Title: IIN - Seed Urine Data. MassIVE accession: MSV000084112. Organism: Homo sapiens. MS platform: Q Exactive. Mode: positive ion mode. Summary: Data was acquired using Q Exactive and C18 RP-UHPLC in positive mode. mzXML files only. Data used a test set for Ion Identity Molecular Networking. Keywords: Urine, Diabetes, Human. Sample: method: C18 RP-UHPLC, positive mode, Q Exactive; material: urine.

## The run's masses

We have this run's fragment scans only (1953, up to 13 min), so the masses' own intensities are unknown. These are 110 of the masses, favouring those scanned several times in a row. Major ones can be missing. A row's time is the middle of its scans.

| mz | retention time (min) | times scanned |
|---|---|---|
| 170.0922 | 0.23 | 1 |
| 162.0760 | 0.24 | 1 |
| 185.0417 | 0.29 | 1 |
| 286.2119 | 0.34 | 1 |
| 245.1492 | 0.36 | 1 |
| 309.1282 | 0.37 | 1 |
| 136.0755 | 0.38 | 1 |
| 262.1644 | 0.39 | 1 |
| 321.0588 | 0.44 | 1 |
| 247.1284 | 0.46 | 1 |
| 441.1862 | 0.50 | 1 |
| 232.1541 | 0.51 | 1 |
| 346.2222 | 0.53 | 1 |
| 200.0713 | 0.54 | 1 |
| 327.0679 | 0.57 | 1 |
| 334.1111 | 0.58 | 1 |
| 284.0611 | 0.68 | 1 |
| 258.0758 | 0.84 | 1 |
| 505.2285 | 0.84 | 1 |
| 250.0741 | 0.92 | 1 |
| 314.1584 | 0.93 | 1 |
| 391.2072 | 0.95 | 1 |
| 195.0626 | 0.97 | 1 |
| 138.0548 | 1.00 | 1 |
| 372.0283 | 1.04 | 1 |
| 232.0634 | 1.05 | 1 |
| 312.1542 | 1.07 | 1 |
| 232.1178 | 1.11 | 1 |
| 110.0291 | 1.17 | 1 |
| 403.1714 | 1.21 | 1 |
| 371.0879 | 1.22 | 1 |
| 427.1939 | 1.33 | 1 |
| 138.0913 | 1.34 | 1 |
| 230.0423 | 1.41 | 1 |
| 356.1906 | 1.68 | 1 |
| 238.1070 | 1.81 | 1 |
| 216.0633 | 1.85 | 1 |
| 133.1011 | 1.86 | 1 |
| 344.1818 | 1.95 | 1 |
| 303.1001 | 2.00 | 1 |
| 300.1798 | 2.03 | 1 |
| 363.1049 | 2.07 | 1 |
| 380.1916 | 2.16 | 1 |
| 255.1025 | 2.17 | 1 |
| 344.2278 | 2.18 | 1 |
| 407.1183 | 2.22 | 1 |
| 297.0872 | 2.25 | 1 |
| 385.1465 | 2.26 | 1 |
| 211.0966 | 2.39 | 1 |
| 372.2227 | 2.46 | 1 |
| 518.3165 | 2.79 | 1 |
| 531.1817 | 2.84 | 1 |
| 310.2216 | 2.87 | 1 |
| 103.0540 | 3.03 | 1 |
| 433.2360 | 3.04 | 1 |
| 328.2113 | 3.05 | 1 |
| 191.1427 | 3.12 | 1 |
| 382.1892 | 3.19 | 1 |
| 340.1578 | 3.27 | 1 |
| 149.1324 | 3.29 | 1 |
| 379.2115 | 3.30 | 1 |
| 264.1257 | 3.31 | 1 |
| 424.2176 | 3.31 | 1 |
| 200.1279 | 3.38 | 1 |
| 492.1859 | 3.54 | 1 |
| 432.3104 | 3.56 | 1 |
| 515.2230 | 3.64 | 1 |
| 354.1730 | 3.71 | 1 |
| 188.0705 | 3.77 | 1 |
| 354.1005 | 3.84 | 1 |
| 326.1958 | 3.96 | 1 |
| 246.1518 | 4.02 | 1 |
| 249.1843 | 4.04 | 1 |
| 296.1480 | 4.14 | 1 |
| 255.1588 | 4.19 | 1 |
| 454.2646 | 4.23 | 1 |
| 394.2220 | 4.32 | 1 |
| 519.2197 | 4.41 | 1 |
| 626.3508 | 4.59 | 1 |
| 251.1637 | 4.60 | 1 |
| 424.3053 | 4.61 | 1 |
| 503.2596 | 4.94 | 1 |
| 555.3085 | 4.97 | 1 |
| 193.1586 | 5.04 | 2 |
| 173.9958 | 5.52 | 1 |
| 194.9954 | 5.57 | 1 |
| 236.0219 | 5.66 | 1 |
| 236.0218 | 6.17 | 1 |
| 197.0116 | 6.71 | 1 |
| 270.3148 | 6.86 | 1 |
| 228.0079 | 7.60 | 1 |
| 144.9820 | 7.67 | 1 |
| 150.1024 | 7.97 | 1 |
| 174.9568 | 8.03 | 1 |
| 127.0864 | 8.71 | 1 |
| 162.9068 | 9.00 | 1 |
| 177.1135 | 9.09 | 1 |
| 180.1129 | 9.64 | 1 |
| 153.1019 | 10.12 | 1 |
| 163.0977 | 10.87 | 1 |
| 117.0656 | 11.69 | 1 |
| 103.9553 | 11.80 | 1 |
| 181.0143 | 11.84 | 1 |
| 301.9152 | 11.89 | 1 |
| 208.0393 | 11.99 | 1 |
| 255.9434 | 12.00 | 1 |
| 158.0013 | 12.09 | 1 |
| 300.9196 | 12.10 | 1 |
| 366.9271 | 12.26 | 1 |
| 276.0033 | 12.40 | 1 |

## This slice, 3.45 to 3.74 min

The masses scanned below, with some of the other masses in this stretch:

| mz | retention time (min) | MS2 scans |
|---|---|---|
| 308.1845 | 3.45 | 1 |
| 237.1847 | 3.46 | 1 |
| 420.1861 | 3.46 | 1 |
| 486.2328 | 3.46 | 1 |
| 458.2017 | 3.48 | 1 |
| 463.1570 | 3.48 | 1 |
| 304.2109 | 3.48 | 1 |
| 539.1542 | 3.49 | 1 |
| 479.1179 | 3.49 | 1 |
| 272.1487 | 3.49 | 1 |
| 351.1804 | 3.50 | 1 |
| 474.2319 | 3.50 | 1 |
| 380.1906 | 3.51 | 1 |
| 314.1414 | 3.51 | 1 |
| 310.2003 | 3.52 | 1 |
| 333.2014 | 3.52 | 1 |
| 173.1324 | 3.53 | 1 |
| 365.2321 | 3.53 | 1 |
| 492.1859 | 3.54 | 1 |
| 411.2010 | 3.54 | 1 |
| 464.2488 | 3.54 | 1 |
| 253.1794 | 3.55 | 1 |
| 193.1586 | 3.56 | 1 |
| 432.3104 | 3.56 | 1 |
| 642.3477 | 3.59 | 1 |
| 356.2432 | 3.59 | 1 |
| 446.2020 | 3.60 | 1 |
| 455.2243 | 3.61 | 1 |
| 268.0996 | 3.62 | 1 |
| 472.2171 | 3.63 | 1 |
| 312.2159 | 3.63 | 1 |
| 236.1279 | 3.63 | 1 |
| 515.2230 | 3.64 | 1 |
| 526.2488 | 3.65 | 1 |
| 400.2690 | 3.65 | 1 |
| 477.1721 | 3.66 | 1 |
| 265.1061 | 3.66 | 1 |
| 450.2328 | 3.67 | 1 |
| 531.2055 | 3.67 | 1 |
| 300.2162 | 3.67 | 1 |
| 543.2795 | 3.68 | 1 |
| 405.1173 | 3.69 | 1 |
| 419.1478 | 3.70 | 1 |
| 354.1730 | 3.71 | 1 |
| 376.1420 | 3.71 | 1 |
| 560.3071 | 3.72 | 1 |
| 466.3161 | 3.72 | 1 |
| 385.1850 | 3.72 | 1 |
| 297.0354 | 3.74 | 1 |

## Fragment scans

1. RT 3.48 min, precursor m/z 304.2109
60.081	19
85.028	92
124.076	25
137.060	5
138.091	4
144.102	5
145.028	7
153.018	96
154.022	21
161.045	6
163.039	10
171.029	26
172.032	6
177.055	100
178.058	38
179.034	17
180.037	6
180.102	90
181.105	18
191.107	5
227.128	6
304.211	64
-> Lipid: CAR 8:0;O (C15H29NO5, [M+H]+).
Peak assignments: 60.081 = C3H10N+; 85.028 = C4H5O2+; 124.076 = C7H10NO+; 137.060 = C8H9O2+; 138.091 = C8H12NO+; 144.102 = C7H14NO2+; 161.045 = C6H9O5+; 191.107 = C12H15O2+; 227.128 = C12H19O4+; 304.211 = precursor

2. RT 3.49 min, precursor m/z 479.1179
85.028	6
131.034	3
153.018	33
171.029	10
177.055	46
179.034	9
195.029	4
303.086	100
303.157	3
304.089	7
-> Ion formula C22H23O12+; adduct and structure open. Class: Flavonoids.
Peak assignments: 85.028 = C4H5O2+; 153.018 = C7H5O4+; 171.029 = C7H7O5+; 177.055 = C10H9O3+; 179.034 = C9H7O4+; 303.086 = C16H15O6+

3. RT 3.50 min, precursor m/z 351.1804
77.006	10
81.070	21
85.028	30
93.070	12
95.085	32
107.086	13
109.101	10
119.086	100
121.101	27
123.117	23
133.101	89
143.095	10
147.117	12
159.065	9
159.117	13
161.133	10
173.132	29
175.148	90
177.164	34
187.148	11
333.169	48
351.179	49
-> Ion formula C19H27O6+; adduct and structure open.
Peak assignments: 81.070 = C6H9+; 85.028 = C4H5O2+; 93.070 = C7H9+; 95.085 = C7H11+; 107.086 = C8H11+; 109.101 = C8H13+; 119.086 = C9H11+; 121.101 = C9H13+; 123.117 = C9H15+; 133.101 = C10H13+; 147.117 = C11H15+; 159.065 = C7H11O4+; 159.117 = C12H15+; 161.133 = C12H17+; 173.132 = C13H17+; 175.148 = C13H19+; 177.164 = C13H21+; 187.148 = C14H19+; 333.169 = C19H25O5+ (H2O lost); 351.179 = precursor

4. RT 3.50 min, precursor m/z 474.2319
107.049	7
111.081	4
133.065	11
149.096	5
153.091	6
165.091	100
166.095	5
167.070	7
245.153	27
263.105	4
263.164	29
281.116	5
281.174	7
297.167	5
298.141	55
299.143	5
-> By mass alone: 149.096 C10H13O+, 107.049 C7H7O+. No formula scored well. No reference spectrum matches.

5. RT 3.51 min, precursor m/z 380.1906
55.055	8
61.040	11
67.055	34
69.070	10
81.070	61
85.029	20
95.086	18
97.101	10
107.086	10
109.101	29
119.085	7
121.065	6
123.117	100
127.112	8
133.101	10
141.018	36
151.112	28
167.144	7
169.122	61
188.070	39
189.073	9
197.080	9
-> Ion formula C16H30NO9+; adduct and structure open.
Peak assignments: 55.055 = C4H7+; 67.055 = C5H7+; 69.070 = C5H9+; 81.070 = C6H9+; 85.029 = C4H5O2+; 95.086 = C7H11+; 97.101 = C7H13+; 107.086 = C8H11+; 109.101 = C8H13+; 119.085 = C9H11+; 121.065 = C8H9O+; 123.117 = C9H15+; 127.112 = C8H15O+; 133.101 = C10H13+; 141.018 = C6H5O4+; 151.112 = C10H15O+; 167.144 = C11H19O+; 169.122 = C10H17O2+; 188.070 = C11H10NO2+; 197.080 = C10H13O4+

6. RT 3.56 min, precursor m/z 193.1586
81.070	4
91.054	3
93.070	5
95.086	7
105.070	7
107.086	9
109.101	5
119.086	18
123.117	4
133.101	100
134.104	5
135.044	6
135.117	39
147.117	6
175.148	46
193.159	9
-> Ion C13H21O+, likely [M+H]+ of C13H20O; structure open.
Peak assignments: 81.070 = C6H9+; 93.070 = C7H9+; 95.086 = C7H11+ (C6H10O lost); 105.070 = C8H9+ (C5H12O lost); 107.086 = C8H11+ (C5H10O lost); 109.101 = C8H13+ (C5H8O lost); 119.086 = C9H11+ (C4H10O lost); 123.117 = C9H15+ (C4H6O lost); 133.101 = C10H13+ (C3H8O lost); 135.117 = C10H15+ (C3H6O lost); 147.117 = C11H15+ (C2H6O lost); 175.148 = C13H19+ (H2O lost); 193.159 = precursor
Possible structures for C13H20O [M+H]+ (probability): Ionone, CC(=O)C=CC1C(C)=CCCC1(C)C (9%); 1-(3-methyl-6-prop-1-en-2-ylcyclohex-2-en-1-yl)propan-2-one, C=C(C)C1CCC(C)=CC1CC(C)=O (5%); pseudoionone, CC(=O)C=CC=C(C)CCC=C(C)C (4%); not listed (82%)

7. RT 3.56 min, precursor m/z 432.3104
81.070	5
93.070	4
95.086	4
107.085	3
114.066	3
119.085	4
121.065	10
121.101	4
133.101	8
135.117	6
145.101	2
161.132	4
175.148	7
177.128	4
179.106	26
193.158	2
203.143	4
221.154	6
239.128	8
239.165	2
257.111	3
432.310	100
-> Ion formula C26H42NO4+; adduct and structure open.
Peak assignments: 81.070 = C6H9+; 93.070 = C7H9+; 95.086 = C7H11+; 107.085 = C8H11+; 119.085 = C9H11+; 121.065 = C8H9O+; 121.101 = C9H13+; 133.101 = C10H13+; 135.117 = C10H15+; 145.101 = C11H13+; 161.132 = C12H17+; 175.148 = C13H19+; 177.128 = C12H17O+; 179.106 = C11H15O2+; 193.158 = C13H21O+; 203.143 = C14H19O+; 221.154 = C14H21O2+; 239.128 = C13H19O4+; 239.165 = C14H23O3+; 432.310 = precursor

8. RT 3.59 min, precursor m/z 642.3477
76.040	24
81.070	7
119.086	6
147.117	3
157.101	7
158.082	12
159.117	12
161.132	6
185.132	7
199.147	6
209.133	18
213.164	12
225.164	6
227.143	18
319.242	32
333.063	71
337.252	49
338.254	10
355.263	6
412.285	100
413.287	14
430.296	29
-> Ion C32H52NO12+, likely [M+H]+ of C32H51NO12; structure open. Class: Steroids and steroid derivatives.
Peak assignments: 76.040 = C2H6NO2+; 81.070 = C6H9+; 119.086 = C9H11+; 157.101 = C12H13+; 158.082 = C7H12NO3+; 159.117 = C12H15+; 161.132 = C12H17+; 185.132 = C14H17+; 199.147 = C15H19+; 209.133 = C16H17+; 213.164 = C16H21+; 225.164 = C17H21+; 227.143 = C16H19O+; 319.242 = C24H31+; 333.063 = C19H11NO5+•; 337.252 = C24H33O+; 355.263 = C24H35O2+; 412.285 = C26H38NO3+; 430.296 = C26H40NO4+
Possible structures for C32H51NO12 [M+H]+ (probability): CC(CCC(=O)NCC(=O)O)C1CCC2C3C(O)CC4CC(OC5OC(C(=O)O)C(O)C(O)C5O)CCC4(C)C3CC(O)C12C (43%); CC(CCC(=O)NCC(=O)O)C1CCC2C3CCC4CC(OC5OC(C(=O)O)C(O)C(O)C5O)CC(O)C4(C)C3CC(O)C12C (9%); not listed (48%)

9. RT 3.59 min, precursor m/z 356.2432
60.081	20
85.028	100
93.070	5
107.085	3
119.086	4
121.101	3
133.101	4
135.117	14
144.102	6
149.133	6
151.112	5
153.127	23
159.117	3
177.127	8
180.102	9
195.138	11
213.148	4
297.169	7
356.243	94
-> Lipid: CAR 12:2;O (C19H33NO5, [M+H]+).
Peak assignments: 60.081 = C3H10N+; 85.028 = C4H5O2+; 93.070 = C7H9+; 119.086 = C9H11+; 133.101 = C10H13+; 135.117 = C10H15+; 144.102 = C7H14NO2+; 149.133 = C11H17+; 151.112 = C10H15O+; 153.127 = C10H17O+; 177.127 = C12H17O+; 180.102 = C10H14NO2+; 195.138 = C12H19O2+; 297.169 = C16H25O5+ (C3H9N lost); 356.243 = precursor

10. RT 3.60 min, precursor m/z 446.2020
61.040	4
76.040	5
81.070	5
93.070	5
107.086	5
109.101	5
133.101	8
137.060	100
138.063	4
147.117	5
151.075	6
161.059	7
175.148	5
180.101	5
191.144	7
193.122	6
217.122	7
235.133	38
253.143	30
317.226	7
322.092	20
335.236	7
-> Ion C20H32NO10+, likely [M+NH4]+ of C20H28O10; structure open.
Peak assignments: 81.070 = C6H9+; 93.070 = C7H9+; 107.086 = C8H11+; 109.101 = C8H13+; 133.101 = C10H13+; 137.060 = C8H9O2+; 147.117 = C11H15+; 151.075 = C9H11O2+; 161.059 = C10H9O2+; 175.148 = C13H19+; 180.101 = C10H14NO2+; 191.144 = C13H19O+; 193.122 = C12H17O2+; 217.122 = C14H17O2+; 235.133 = C14H19O3+; 253.143 = C14H21O4+

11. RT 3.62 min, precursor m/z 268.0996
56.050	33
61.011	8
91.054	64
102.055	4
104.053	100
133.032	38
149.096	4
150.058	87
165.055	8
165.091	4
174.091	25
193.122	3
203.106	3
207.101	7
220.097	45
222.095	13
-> Level 2: C13H17NO3S | [M+H]+ | CSCCC(NC(=O)Cc1ccccc1)C(=O)O.
Peak assignments: 56.050 = C3H6N+; 61.011 = C2H5S+; 91.054 = C7H7+ benzyl/tropylium; 102.055 = C4H8NO2+; 104.053 = C4H10NS+; 133.032 = C5H9O2S+; 150.058 = C5H12NO2S+; 174.091 = C11H12NO+ (C2H6O2S lost); 220.097 = C12H14NO3+ (CH4S lost); 222.095 = C12H16NOS+ (CH2O2 lost)

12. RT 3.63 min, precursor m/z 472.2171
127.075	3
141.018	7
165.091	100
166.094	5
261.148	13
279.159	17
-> Likely alpha-CEHC glucuronide, Cc1c(C)c2c(c(C)c1OC1OC(C(=O)O)C(O)C(O)C1O)CCC(C)(CCC(=O)O)O2 or a close isomer (C22H30O10, [M+NH4]+). Class: Organooxygen compounds.
Peak assignments: 141.018 = C6H5O4+; 165.091 = C10H13O2+; 261.148 = C16H21O3+; 279.159 = C16H23O4+
Possible structures for C22H30O10 [M+NH4]+ (probability): alpha-CEHC glucuronide, Cc1c(C)c2c(c(C)c1OC1OC(C(=O)O)C(O)C(O)C1O)CCC(C)(CCC(=O)O)O2 (36%); not listed (64%)

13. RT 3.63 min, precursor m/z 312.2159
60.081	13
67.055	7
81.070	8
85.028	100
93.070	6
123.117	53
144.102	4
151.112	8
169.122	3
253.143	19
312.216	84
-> CAR 10:2, C17H29NO4, [M+H]+; acylcarnitine by its class-specific fragments.
Peak assignments: 60.081 = C3H10N+; 67.055 = C5H7+; 81.070 = C6H9+; 85.028 = C4H5O2+; 93.070 = C7H9+; 123.117 = C9H15+; 151.112 = C10H15O+; 253.143 = C14H21O4+ (C3H9N lost); 312.216 = precursor

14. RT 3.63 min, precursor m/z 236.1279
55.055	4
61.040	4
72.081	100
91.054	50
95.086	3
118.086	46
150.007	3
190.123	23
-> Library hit: CC(C)C(NC(=O)Cc1ccccc1)C(=O)O; C13H17NO3; [M+H]+.
Peak assignments: 55.055 = C4H7+; 72.081 = C4H10N+ valine immonium; 91.054 = C7H7+ benzyl/tropylium; 118.086 = C5H12NO2+; 190.123 = C12H16NO+ (CH2O2 lost)

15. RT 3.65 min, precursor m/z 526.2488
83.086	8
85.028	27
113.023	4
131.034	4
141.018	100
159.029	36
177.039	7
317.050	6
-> Ion C22H40NO13+, likely [M+NH4]+ of C22H36O13; structure open.
Peak assignments: 83.086 = C6H11+; 85.028 = C4H5O2+; 131.034 = C5H7O4+; 141.018 = C6H5O4+; 159.029 = C6H7O5+; 177.039 = C6H9O6+

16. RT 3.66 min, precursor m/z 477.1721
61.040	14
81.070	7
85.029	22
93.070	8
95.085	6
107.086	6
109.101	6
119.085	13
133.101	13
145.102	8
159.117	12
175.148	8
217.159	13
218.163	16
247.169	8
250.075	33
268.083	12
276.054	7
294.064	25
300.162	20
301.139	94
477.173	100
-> Elutes with scan 12, and together they fit one molecule, C22H30O10, as [M+NH4]+ there and [M+Na]+ here. The ion is then C22H30NaO10+.

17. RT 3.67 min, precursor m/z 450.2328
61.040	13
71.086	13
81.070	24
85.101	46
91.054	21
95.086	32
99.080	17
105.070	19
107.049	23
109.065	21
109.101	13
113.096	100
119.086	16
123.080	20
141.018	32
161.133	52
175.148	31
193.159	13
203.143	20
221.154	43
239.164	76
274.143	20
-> Ion C20H36NO10+, likely [M+NH4]+ of C20H32O10; structure open.
Peak assignments: 71.086 = C5H11+; 81.070 = C6H9+; 85.101 = C6H13+; 91.054 = C7H7+; 95.086 = C7H11+; 99.080 = C6H11O+; 105.070 = C8H9+; 107.049 = C7H7O+; 109.065 = C7H9O+; 109.101 = C8H13+; 113.096 = C7H13O+; 119.086 = C9H11+; 123.080 = C8H11O+; 141.018 = C6H5O4+; 161.133 = C12H17+; 175.148 = C13H19+; 193.159 = C13H21O+; 203.143 = C14H19O+; 221.154 = C14H21O2+; 239.164 = C14H23O3+

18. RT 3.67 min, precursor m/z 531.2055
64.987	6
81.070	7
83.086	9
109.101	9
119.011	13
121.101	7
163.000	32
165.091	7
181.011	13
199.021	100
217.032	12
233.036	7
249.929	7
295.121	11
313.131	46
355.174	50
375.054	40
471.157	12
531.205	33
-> Comes out with scan 15, and together they fit one molecule, C22H36O13, as [M+NH4]+ there and [M+Na]+ here. That would make the ion C22H36NaO13+.
Peak assignments: 81.070 = C6H9+; 83.086 = C6H11+; 109.101 = C8H13+; 119.011 = C5H4NaO2+; 121.101 = C9H13+; 163.000 = C6H4NaO4+; 165.091 = C10H13O2+; 181.011 = C6H6NaO5+; 199.021 = C6H8NaO6+; 217.032 = C6H10NaO7+; 355.174 = C16H28NaO7+; 375.054 = C12H16NaO12+; 531.205 = precursor

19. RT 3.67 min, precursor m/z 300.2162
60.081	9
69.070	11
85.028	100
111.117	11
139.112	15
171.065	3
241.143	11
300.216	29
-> Fragments are those of a acylcarnitine. Mass fits CAR 9:1, C16H29NO4, as [M+H]+.
Peak assignments: 60.081 = C3H10N+; 69.070 = C5H9+; 85.028 = C4H5O2+; 111.117 = C8H15+; 139.112 = C9H15O+; 241.143 = C13H21O4+ (C3H9N lost); 300.216 = precursor

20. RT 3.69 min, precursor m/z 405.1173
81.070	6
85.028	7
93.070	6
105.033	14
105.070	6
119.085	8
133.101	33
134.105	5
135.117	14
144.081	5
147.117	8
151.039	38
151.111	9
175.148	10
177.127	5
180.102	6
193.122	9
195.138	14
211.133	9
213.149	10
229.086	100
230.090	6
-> Ion C20H21O9+, likely [M+H]+ of C20H20O9; structure open.
Peak assignments: 81.070 = C6H9+; 85.028 = C4H5O2+; 93.070 = C7H9+; 105.033 = C7H5O+; 105.070 = C8H9+; 119.085 = C9H11+; 133.101 = C10H13+; 135.117 = C10H15+; 147.117 = C11H15+; 151.039 = C8H7O3+; 151.111 = C10H15O+; 177.127 = C12H17O+; 193.122 = C12H17O2+; 229.086 = C14H13O3+
Possible structures for C20H20O9 [M+H]+ (probability): COc1ccc(C(=O)c2ccccc2)c(OC2OC(C(=O)O)C(O)C(O)C2O)c1 (in silico) (18%); not listed (82%)

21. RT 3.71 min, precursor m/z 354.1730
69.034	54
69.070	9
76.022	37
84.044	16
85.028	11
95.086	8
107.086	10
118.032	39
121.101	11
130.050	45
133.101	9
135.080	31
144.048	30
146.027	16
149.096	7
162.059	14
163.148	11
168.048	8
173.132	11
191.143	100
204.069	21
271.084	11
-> Ion C18H28NO4S+, likely [M+H]+ of C18H27NO4S; structure open. Class: Carboxylic acids and derivatives.
Peak assignments: 69.034 = C4H5O+; 69.070 = C5H9+; 76.022 = C2H6NS+; 84.044 = C4H6NO+; 85.028 = C4H5O2+; 95.086 = C7H11+; 107.086 = C8H11+; 118.032 = C4H8NOS+; 121.101 = C9H13+; 130.050 = C5H8NO3+; 133.101 = C10H13+; 135.080 = C9H11O+; 144.048 = C6H10NOS+; 146.027 = C5H8NO2S+; 149.096 = C10H13O+; 162.059 = C6H12NO2S+; 163.148 = C12H19+; 168.048 = C8H10NOS+; 173.132 = C13H17+; 191.143 = C13H19O+; 204.069 = C8H14NO3S+

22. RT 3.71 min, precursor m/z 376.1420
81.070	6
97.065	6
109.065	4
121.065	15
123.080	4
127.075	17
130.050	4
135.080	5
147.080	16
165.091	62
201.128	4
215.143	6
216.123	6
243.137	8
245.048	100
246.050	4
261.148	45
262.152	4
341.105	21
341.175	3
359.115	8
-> [M+NH4]+ of C16H22O7S; best candidate, uncertain: Cc1c(C)c2c(c(C)c1OS(=O)(=O)O)CCC(C)(CCC(=O)O)O2.
Peak assignments: 81.070 = C6H9+; 97.065 = C6H9O+; 121.065 = C8H9O+; 123.080 = C8H11O+; 127.075 = C7H11O2+; 135.080 = C9H11O+; 147.080 = C10H11O+; 165.091 = C10H13O2+; 215.143 = C15H19O+; 216.123 = C10H18NO4+; 245.048 = C10H13O5S+; 341.105 = C16H21O6S+ (H2O + NH3 lost); 359.115 = C16H23O7S+ (NH3 lost)
Possible structures for C16H22O7S [M+NH4]+ (probability): Cc1c(C)c2c(c(C)c1OS(=O)(=O)O)CCC(C)(CCC(=O)O)O2 (53%); Cc1c(C)c(OS(=O)(=O)O)c(C)c(CCC2(C)CCC(=O)O2)c1O (14%); not listed (33%)

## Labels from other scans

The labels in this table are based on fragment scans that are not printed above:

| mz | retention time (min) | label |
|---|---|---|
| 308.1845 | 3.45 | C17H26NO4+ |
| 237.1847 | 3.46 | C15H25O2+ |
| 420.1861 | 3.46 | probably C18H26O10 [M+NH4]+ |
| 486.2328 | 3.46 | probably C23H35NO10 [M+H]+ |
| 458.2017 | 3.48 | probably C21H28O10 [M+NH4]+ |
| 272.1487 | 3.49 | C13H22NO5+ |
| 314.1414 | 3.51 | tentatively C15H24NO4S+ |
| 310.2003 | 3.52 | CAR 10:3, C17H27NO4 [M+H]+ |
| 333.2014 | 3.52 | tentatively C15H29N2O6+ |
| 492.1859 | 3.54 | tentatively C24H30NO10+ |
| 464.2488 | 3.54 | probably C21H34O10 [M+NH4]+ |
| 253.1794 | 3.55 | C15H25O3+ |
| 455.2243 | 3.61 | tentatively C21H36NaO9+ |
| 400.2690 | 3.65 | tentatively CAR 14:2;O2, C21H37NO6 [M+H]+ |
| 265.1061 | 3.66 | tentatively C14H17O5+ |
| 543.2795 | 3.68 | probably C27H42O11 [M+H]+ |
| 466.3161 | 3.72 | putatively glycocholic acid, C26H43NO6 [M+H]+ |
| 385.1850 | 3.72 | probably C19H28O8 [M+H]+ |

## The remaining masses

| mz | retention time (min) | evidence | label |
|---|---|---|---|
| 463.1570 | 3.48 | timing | probably [M+Na]+ of the molecule that gives 458.2017 (C21H28O10) |
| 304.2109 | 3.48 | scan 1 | CAR 8:0;O, C15H29NO5 [M+H]+ |
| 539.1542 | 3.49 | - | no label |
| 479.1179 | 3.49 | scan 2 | C22H23O12+ |
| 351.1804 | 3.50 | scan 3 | C19H27O6+ |
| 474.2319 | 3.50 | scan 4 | no label |
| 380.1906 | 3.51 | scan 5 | C16H30NO9+ |
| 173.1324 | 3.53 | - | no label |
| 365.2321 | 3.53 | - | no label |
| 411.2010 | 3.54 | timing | probably [M+H-2H2O]+ of the molecule that gives 464.2488 (C21H34O10) |
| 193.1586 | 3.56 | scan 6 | probably C13H20O [M+H]+ |
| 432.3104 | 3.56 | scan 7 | C26H42NO4+ |
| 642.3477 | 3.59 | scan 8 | probably C32H51NO12 [M+H]+ |
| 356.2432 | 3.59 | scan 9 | CAR 12:2;O, C19H33NO5 [M+H]+ |
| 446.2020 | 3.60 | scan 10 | probably C20H28O10 [M+NH4]+ |
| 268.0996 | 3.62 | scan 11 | putatively CSCCC(NC(=O)Cc1ccccc1)C(=O)O, C13H17NO3S [M+H]+ |
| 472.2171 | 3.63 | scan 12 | likely alpha-CEHC glucuronide or an isomer, C22H30O10 [M+NH4]+ |
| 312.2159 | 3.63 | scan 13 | CAR 10:2, C17H29NO4 [M+H]+ |
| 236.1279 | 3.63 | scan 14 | putatively CC(C)C(NC(=O)Cc1ccccc1)C(=O)O, C13H17NO3 [M+H]+ |
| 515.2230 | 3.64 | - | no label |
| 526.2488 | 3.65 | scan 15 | probably C22H36O13 [M+NH4]+ |
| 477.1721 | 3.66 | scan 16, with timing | probably [M+Na]+ of the molecule that gives 472.2171 (likely alpha-CEHC glucuronide or an isomer) |
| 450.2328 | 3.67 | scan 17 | probably C20H32O10 [M+NH4]+ |
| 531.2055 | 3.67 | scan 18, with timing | probably [M+Na]+ of the molecule that gives 526.2488 (C22H36O13) |
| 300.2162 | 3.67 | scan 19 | CAR 9:1, C16H29NO4 [M+H]+ |
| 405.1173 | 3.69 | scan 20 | probably C20H20O9 [M+H]+ |
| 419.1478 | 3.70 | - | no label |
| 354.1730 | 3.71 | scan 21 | probably C18H27NO4S [M+H]+ |
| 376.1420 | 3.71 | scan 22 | tentatively Cc1c(C)c2c(c(C)c1OS(=O)(=O)O)CCC(C)(CCC(=O)O)O2, C16H22O7S [M+NH4]+ |
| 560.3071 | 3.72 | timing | probably [M+NH4]+ of the molecule that gives 543.2795 (C27H42O11) |
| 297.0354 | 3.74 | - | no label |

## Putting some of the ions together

- At 3.48 min, 2 masses probably come from one molecule, C21H28O10: 458.2017 [M+NH4]+ and 463.1570 [M+Na]+.
- At 3.54 min, 2 masses probably come from one molecule, C21H34O10: 464.2488 [M+NH4]+ and 411.2010 [M+H-2H2O]+.
- At 3.63 min, 2 masses probably come from one molecule, likely alpha-CEHC glucuronide or an isomer (C22H30O10): 472.2171 [M+NH4]+ and 477.1721 [M+Na]+.
- At 3.65 min, 2 masses probably come from one molecule, C22H36O13: 526.2488 [M+NH4]+ and 531.2055 [M+Na]+.
- At 3.68 min, 2 masses probably come from one molecule, C27H42O11: 543.2795 [M+H]+ and 560.3071 [M+NH4]+.